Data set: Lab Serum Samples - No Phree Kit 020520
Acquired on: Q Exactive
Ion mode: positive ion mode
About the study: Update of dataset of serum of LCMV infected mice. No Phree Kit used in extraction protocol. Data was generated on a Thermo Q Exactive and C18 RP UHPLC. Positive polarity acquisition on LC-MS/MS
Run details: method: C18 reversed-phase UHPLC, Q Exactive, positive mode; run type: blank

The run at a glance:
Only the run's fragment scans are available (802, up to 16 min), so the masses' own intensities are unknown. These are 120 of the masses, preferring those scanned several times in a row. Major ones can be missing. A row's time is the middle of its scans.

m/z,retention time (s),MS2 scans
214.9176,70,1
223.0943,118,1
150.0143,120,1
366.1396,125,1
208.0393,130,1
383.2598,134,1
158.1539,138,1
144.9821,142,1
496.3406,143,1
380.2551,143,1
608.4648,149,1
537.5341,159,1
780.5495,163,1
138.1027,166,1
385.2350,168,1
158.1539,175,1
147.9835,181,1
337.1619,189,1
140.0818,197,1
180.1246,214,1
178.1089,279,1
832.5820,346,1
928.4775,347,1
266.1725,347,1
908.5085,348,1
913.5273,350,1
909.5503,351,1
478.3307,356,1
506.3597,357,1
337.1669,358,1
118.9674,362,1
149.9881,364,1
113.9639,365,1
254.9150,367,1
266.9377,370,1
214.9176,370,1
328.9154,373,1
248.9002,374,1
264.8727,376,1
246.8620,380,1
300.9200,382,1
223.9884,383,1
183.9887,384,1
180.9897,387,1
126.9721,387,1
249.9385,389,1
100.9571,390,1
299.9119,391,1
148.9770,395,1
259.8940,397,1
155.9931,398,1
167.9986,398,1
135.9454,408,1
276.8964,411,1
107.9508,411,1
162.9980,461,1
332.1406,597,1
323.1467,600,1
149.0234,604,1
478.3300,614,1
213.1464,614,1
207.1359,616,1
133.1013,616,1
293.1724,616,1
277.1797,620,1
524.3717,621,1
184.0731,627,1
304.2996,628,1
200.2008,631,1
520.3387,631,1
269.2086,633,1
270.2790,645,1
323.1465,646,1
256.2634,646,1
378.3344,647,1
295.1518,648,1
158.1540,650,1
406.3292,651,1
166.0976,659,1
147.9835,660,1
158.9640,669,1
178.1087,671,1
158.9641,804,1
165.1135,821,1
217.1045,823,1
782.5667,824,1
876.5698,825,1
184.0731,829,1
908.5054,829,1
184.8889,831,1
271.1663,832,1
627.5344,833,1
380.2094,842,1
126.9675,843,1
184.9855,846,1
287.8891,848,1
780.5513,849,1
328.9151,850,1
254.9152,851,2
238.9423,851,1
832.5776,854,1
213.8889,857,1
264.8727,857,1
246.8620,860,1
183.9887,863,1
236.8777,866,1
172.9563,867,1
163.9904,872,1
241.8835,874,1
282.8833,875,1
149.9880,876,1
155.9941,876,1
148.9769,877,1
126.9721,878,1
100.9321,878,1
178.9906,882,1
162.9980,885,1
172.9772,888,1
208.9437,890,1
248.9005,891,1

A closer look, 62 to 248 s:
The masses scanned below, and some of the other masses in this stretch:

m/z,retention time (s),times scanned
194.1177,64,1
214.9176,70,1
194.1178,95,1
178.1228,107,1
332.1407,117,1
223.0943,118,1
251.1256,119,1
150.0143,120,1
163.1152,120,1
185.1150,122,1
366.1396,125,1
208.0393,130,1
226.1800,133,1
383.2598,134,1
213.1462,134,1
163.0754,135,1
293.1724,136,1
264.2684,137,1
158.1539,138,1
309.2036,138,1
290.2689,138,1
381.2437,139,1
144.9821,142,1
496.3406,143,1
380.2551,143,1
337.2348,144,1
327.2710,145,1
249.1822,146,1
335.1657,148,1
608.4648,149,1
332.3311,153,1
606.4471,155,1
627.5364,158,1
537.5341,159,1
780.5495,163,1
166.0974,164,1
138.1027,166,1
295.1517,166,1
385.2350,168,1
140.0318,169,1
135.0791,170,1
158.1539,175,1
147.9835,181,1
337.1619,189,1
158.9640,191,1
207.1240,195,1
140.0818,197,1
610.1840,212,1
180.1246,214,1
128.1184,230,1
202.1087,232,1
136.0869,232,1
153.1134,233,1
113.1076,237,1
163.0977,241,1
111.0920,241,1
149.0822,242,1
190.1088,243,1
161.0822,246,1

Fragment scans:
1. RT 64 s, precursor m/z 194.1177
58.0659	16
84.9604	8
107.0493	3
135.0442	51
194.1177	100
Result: The ion is C11H16NO2+.
Candidates for C11H16NO2 [M]+, with the chance of each: (4-carboxyphenyl)methyl-trimethylazanium, C[N+](C)(C)Cc1ccc(C(=O)O)cc1: 0.32 | (3-carboxyphenyl)methyl-trimethylazanium, C[N+](C)(C)Cc1cccc(C(=O)O)c1: 0.05 | not listed: 0.63
Peak assignments: 194.1177 precursor | 135.0442 C8H7O2+ (loss of C3H9N) | 107.0493 C7H7O+ (loss of C4H9NO) | 58.0659 C3H8N+

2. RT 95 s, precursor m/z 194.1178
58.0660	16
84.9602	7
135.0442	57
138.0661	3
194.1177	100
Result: The ion is C11H16NO2+.
Candidates for C11H16NO2 [M]+, with the chance of each: (4-carboxyphenyl)methyl-trimethylazanium, C[N+](C)(C)Cc1ccc(C(=O)O)cc1: 0.32 | (3-carboxyphenyl)methyl-trimethylazanium, C[N+](C)(C)Cc1cccc(C(=O)O)c1: 0.05 | not listed: 0.63
Peak assignments: 194.1177 precursor | 135.0442 C8H7O2+ (loss of C3H9N) | 58.0660 C3H8N+

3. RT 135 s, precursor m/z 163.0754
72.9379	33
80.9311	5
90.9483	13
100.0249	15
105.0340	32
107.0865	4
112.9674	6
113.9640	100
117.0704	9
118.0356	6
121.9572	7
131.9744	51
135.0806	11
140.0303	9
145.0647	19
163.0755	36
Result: Ion formula probably C10H11O2+. Some main peaks are unassigned, so the spectrum may be mixed.

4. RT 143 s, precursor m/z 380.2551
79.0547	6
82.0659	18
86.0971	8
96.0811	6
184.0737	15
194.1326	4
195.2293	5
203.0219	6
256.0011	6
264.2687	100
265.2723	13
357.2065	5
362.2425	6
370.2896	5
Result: Probably SPBP 18:1;O2, C18H38NO5P, as [M+H]+. Some main peaks are unassigned, so the spectrum may be mixed.

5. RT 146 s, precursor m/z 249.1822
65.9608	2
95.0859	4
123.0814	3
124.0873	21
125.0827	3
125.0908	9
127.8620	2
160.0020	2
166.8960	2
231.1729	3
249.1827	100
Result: Ion C14H26NaO2+, likely [M+Na]+ of C14H26O2; structure open. This ion alone may not settle the call.
Peak assignments: 249.1827 precursor | 231.1729 C14H24NaO+ (loss of H2O) | 123.0814 C8H11O+ | 95.0859 C7H11+

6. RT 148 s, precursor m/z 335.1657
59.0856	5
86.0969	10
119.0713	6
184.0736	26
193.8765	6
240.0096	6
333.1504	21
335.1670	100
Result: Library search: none. No formula scored well. Fragments with one fitting formula: 119.0713 C5H11O3+, 86.0969 C5H12N+, 59.0856 C4H11+.

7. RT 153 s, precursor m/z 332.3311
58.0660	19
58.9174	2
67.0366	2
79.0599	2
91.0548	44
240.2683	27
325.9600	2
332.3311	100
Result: The ion is C23H42N+. Likely class: Benzene and substituted derivatives.
Peak assignments: 332.3311 precursor | 240.2683 C16H34N+ (loss of C7H8) | 91.0548 C7H7+ | 58.0660 C3H8N+

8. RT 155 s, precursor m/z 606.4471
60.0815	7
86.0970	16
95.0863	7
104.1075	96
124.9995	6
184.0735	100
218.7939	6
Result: Level 3: LPC 24:1 | C32H64NO7P | [M+H]+.
Peak assignments: 184.0735 C5H15NO4P+ | 124.9995 C2H6O4P+ | 104.1075 C5H14NO+ | 95.0863 C7H11+ | 86.0970 C5H12N+ | 60.0815 C3H10N+

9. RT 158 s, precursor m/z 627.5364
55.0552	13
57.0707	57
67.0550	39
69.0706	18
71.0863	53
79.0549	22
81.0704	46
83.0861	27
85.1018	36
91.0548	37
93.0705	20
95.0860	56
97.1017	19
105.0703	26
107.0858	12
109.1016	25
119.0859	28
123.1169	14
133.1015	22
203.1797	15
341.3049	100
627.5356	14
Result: Ion formula probably C41H71O4+.
Peak assignments: 627.5356 precursor | 341.3049 C21H41O3+ | 203.1797 C15H23+ | 133.1015 C10H13+ | 123.1169 C9H15+ | 119.0859 C9H11+ | 109.1016 C8H13+ | 107.0858 C8H11+ | 105.0703 C8H9+ | 97.1017 C7H13+ | 95.0860 C7H11+ | 93.0705 C7H9+ | 91.0548 C7H7+ | 85.1018 C6H13+ | 83.0861 C6H11+ | 81.0704 C6H9+ | 79.0549 C6H7+ | 71.0863 C5H11+ | 69.0706 C5H9+ | 67.0550 C5H7+ | 57.0707 C4H9+ | 55.0552 C4H7+

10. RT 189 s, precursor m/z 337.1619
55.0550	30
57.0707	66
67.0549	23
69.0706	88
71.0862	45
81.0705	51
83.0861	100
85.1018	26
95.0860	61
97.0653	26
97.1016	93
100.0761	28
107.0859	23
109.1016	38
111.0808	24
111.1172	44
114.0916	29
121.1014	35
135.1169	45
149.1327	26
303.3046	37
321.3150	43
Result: Ion formula probably C13H25N2O8+. This spectrum alone may not be enough to confirm it.
Peak assignments: 149.1327 C11H17+ | 135.1169 C10H15+ | 121.1014 C9H13+ | 114.0916 C6H12NO+ | 111.1172 C8H15+ | 111.0808 C7H11O+ | 109.1016 C8H13+ | 107.0859 C8H11+ | 100.0761 C5H10NO+ | 97.1016 C7H13+ | 97.0653 C6H9O+ | 95.0860 C7H11+ | 85.1018 C6H13+ | 83.0861 C6H11+ | 81.0705 C6H9+ | 71.0862 C5H11+ | 69.0706 C5H9+ | 67.0549 C5H7+ | 57.0707 C4H9+ | 55.0550 C4H7+

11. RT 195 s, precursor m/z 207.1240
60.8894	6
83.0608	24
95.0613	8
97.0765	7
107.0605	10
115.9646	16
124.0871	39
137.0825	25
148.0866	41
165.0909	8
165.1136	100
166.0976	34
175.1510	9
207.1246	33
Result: The ion is C10H15N4O+.
Peak assignments: 207.1246 precursor | 166.0976 C8H12N3O+ (loss of C2H3N) | 165.1136 C8H13N4+ (loss of C2H2O) | 148.0866 C8H10N3+ (loss of C2H5NO) | 137.0825 C6H9N4+ (loss of C4H6O) | 124.0871 C6H10N3+ (loss of C4H5NO) | 107.0605 C6H7N2+ | 97.0765 C5H9N2+ | 95.0613 C5H7N2+ | 83.0608 C4H7N2+

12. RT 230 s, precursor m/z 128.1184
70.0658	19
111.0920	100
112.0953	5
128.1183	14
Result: The ion is C6H14N3+.
Candidates for C6H13N3 [M+H]+, with the chance of each: (2-methyl-1,4,5,6-tetrahydropyrimidin-6-yl)methanamine, CC1=NCCC(CN)N1: 0.06 | 3-(3-aminopropylamino)propanenitrile, N#CCCNCCCN: 0.06 | not listed: 0.88
Peak assignments: 128.1183 precursor | 111.0920 C6H11N2+ (loss of NH3) | 70.0658 C4H8N+ (loss of C2H6N2)

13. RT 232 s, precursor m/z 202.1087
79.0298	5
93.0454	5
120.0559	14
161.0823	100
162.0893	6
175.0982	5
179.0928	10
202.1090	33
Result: The ion is C10H12N5+.
Peak assignments: 202.1090 precursor | 175.0982 C9H11N4+ (loss of HCN) | 161.0823 C8H9N4+ (loss of C2H3N) | 120.0559 C6H6N3+ (loss of C4H6N2) | 93.0454 C5H5N2+ | 79.0298 C4H3N2+

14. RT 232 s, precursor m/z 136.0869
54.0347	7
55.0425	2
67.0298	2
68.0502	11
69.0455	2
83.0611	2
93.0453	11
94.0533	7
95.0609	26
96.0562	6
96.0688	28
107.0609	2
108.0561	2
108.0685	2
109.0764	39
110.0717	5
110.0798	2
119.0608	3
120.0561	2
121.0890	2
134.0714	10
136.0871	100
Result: The ion is C7H10N3+.
Peak assignments: 136.0871 precursor | 120.0561 C6H6N3+ (loss of CH4) | 119.0608 C7H7N2+ (loss of NH3) | 110.0717 C5H8N3+ (loss of C2H2) | 109.0764 C6H9N2+ (loss of HCN) | 108.0561 C5H6N3+ (loss of C2H4) | 107.0609 C6H7N2+ (loss of CH3N) | 96.0562 C4H6N3+ (loss of C3H4) | 95.0609 C5H7N2+ (loss of C2H3N) | 94.0533 C5H6N2+• | 93.0453 C5H5N2+ (loss of C2H5N) | 83.0611 C4H7N2+ (loss of C3H3N) | 69.0455 C3H5N2+ (loss of C4H5N) | 68.0502 C4H6N+ (loss of C3H4N2) | 67.0298 C3H3N2+ (loss of C4H7N) | 54.0347 C3H4N+ (loss of C4H6N2)

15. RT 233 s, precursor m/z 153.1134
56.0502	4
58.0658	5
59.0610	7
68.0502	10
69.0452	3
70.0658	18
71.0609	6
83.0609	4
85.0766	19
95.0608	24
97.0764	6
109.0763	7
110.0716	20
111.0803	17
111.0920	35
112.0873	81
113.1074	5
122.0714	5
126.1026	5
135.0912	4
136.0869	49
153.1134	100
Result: The ion is C7H13N4+.
Peak assignments: 153.1134 precursor | 136.0869 C7H10N3+ (loss of NH3) | 126.1026 C6H12N3+ (loss of HCN) | 122.0714 C6H8N3+ (loss of CH5N) | 113.1074 C6H13N2+ (loss of CN2) | 112.0873 C5H10N3+ (loss of C2H3N) | 111.0920 C6H11N2+ (loss of CH2N2) | 110.0716 C5H8N3+ (loss of C2H5N) | 109.0763 C6H9N2+ (loss of CH4N2) | 97.0764 C5H9N2+ (loss of C2H4N2) | 95.0608 C5H7N2+ (loss of C2H6N2) | 85.0766 C4H9N2+ (loss of C3H4N2) | 83.0609 C4H7N2+ (loss of C3H6N2) | 71.0609 C3H7N2+ (loss of C4H6N2) | 70.0658 C4H8N+ (loss of C3H5N3) | 69.0452 C3H5N2+ (loss of C4H8N2) | 68.0502 C4H6N+ (loss of C3H7N3) | 59.0610 C2H7N2+ (loss of C5H6N2) | 58.0658 C3H8N+ (loss of C4H5N3) | 56.0502 C3H6N+ (loss of C4H7N3)

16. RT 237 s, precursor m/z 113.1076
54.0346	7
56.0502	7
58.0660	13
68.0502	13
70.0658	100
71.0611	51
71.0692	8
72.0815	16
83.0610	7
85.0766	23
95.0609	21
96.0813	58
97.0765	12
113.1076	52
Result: Ion C6H13N2+, likely [M+H]+ of C6H12N2; structure open.
Peak assignments: 113.1076 precursor | 97.0765 C5H9N2+ (loss of CH4) | 96.0813 C6H10N+ (loss of NH3) | 85.0766 C4H9N2+ (loss of C2H4) | 83.0610 C4H7N2+ (loss of C2H6) | 72.0815 C4H10N+ (loss of C2H3N) | 71.0611 C3H7N2+ (loss of C3H6) | 70.0658 C4H8N+ (loss of C2H5N) | 68.0502 C4H6N+ (loss of C2H7N) | 58.0660 C3H8N+ (loss of C3H5N) | 56.0502 C3H6N+ (loss of C3H7N) | 54.0346 C3H4N+ (loss of C3H9N)

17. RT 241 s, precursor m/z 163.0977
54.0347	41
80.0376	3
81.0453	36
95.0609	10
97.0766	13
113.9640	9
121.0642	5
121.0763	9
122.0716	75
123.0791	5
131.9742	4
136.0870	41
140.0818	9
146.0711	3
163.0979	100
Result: The ion is C8H11N4+.
Peak assignments: 163.0979 precursor | 146.0711 C8H8N3+ (loss of NH3) | 136.0870 C7H10N3+ (loss of HCN) | 122.0716 C6H8N3+ (loss of C2H3N) | 121.0763 C7H9N2+ (loss of CH2N2) | 97.0766 C5H9N2+ (loss of C3H2N2) | 95.0609 C5H7N2+ (loss of C3H4N2) | 81.0453 C4H5N2+ (loss of C4H6N2) | 54.0347 C3H4N+

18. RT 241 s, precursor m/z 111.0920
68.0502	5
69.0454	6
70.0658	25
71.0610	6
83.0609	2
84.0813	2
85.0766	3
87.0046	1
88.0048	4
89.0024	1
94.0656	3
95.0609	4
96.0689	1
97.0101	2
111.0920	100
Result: The ion is C6H11N2+.
Peak assignments: 111.0920 precursor | 95.0609 C5H7N2+ (loss of CH4) | 94.0656 C6H8N+ (loss of NH3) | 85.0766 C4H9N2+ (loss of C2H2) | 84.0813 C5H10N+ (loss of HCN) | 83.0609 C4H7N2+ (loss of C2H4) | 71.0610 C3H7N2+ (loss of C3H4) | 70.0658 C4H8N+ (loss of C2H3N) | 69.0454 C3H5N2+ (loss of C3H6) | 68.0502 C4H6N+ (loss of C2H5N)

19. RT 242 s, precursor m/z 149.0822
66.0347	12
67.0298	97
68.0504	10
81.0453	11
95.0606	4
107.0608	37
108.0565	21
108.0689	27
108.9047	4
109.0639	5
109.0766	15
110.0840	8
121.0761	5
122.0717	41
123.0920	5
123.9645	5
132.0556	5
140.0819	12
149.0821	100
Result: The ion is C7H9N4+.
Peak assignments: 149.0821 precursor | 132.0556 C7H6N3+ (loss of NH3) | 122.0717 C6H8N3+ (loss of HCN) | 109.0766 C6H9N2+ (loss of CN2) | 108.0689 C6H8N2+• | 108.0565 C5H6N3+ (loss of C2H3N) | 107.0608 C6H7N2+ (loss of CH2N2) | 95.0606 C5H7N2+ (loss of C2H2N2) | 81.0453 C4H5N2+ (loss of C3H4N2) | 68.0504 C4H6N+ (loss of C3H3N3) | 67.0298 C3H3N2+ (loss of C4H6N2) | 66.0347 C4H4N+ (loss of C3H5N3)

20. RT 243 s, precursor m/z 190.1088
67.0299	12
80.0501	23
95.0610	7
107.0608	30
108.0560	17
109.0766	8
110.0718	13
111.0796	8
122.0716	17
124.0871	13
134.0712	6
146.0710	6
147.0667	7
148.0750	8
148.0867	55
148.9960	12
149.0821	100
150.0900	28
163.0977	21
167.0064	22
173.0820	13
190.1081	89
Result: The ion is C9H12N5+.
Peak assignments: 190.1081 precursor | 173.0820 C9H9N4+ (loss of NH3) | 163.0977 C8H11N4+ (loss of HCN) | 150.0900 C7H10N4+• | 149.0821 C7H9N4+ (loss of C2H3N) | 148.0867 C8H10N3+ (loss of CH2N2) | 147.0667 C7H7N4+ (loss of C2H5N) | 146.0710 C8H8N3+ (loss of CH4N2) | 134.0712 C7H8N3+ (loss of C2H4N2) | 124.0871 C6H10N3+ (loss of C3H2N2) | 122.0716 C6H8N3+ (loss of C3H4N2) | 110.0718 C5H8N3+ (loss of C4H4N2) | 109.0766 C6H9N2+ (loss of C3H3N3) | 108.0560 C5H6N3+ (loss of C4H6N2) | 107.0608 C6H7N2+ (loss of C3H5N3) | 95.0610 C5H7N2+ (loss of C4H5N3) | 80.0501 C5H6N+ | 67.0299 C3H3N2+

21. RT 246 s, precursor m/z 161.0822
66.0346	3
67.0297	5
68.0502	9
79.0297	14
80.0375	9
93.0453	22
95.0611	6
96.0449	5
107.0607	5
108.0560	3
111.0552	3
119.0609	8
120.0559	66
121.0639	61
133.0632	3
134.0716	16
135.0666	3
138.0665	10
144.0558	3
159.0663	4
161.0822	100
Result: The ion is C8H9N4+.
Peak assignments: 161.0822 precursor | 144.0558 C8H6N3+ (loss of NH3) | 135.0666 C6H7N4+ (loss of C2H2) | 134.0716 C7H8N3+ (loss of HCN) | 121.0639 C6H7N3+• | 120.0559 C6H6N3+ (loss of C2H3N) | 119.0609 C7H7N2+ (loss of CH2N2) | 108.0560 C5H6N3+ (loss of C3H3N) | 107.0607 C6H7N2+ (loss of C2H2N2) | 95.0611 C5H7N2+ (loss of C3H2N2) | 93.0453 C5H5N2+ (loss of C3H4N2) | 80.0375 C4H4N2+• | 79.0297 C4H3N2+ (loss of C4H6N2) | 68.0502 C4H6N+ (loss of C4H3N3) | 67.0297 C3H3N2+ (loss of C5H6N2) | 66.0346 C4H4N+ (loss of C4H5N3)

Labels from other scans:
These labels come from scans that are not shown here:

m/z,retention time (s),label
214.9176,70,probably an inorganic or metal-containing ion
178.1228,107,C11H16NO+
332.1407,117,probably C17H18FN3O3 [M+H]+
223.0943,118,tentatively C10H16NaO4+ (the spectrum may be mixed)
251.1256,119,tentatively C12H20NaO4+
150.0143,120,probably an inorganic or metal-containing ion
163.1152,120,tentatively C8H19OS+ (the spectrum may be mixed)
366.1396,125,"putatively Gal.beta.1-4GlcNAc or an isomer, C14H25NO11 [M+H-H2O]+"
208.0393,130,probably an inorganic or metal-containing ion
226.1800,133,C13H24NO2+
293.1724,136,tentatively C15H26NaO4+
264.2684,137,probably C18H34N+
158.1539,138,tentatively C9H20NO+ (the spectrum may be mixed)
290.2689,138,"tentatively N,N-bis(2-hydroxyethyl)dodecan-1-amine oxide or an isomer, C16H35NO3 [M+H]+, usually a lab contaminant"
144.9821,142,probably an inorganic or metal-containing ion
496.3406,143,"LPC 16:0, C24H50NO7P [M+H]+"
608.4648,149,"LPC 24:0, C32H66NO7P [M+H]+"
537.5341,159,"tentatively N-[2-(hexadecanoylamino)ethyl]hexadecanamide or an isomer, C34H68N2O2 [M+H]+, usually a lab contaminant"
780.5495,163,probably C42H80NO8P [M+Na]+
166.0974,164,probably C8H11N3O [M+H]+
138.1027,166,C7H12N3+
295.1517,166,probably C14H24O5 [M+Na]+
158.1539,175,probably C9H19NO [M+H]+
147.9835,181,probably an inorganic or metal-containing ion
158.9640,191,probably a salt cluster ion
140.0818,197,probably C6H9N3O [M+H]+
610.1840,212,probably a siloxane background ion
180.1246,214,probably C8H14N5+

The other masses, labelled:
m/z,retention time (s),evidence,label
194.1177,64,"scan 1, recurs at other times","C11H16NO2+ (perhaps background, or a peak's tail)"
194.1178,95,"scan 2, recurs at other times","C11H16NO2+ (perhaps background, or a peak's tail)"
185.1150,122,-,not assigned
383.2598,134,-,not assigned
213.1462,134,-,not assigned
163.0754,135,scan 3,tentatively C10H11O2+ (the spectrum may be mixed)
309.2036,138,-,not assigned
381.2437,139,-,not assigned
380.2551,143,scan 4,"likely SPBP 18:1;O2, C18H38NO5P [M+H]+ (the spectrum may be mixed)"
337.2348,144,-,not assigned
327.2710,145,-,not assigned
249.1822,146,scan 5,probably C14H26O2 [M+Na]+
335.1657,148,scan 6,not assigned
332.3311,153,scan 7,C23H42N+
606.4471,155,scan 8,"LPC 24:1, C32H64NO7P [M+H]+"
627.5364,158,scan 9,tentatively C41H71O4+
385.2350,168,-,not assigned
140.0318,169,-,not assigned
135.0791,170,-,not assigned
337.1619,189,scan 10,tentatively C13H25N2O8+
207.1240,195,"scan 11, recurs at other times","C10H15N4O+ (perhaps background, or a peak's tail)"
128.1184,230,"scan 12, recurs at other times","C6H14N3+ (perhaps background, or a peak's tail)"
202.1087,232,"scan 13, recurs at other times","C10H12N5+ (perhaps background, or a peak's tail)"
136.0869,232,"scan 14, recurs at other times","C7H10N3+ (perhaps background, or a peak's tail)"
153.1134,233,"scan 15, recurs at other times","C7H13N4+ (perhaps background, or a peak's tail)"
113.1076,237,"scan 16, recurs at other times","probably C6H12N2 [M+H]+ (perhaps background, or a peak's tail)"
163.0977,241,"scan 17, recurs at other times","C8H11N4+ (perhaps background, or a peak's tail)"
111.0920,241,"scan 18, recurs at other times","C6H11N2+ (perhaps background, or a peak's tail)"
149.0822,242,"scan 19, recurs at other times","C7H9N4+ (perhaps background, or a peak's tail)"
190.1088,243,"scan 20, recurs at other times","C9H12N5+ (perhaps background, or a peak's tail)"
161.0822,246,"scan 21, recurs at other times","C8H9N4+ (perhaps background, or a peak's tail)"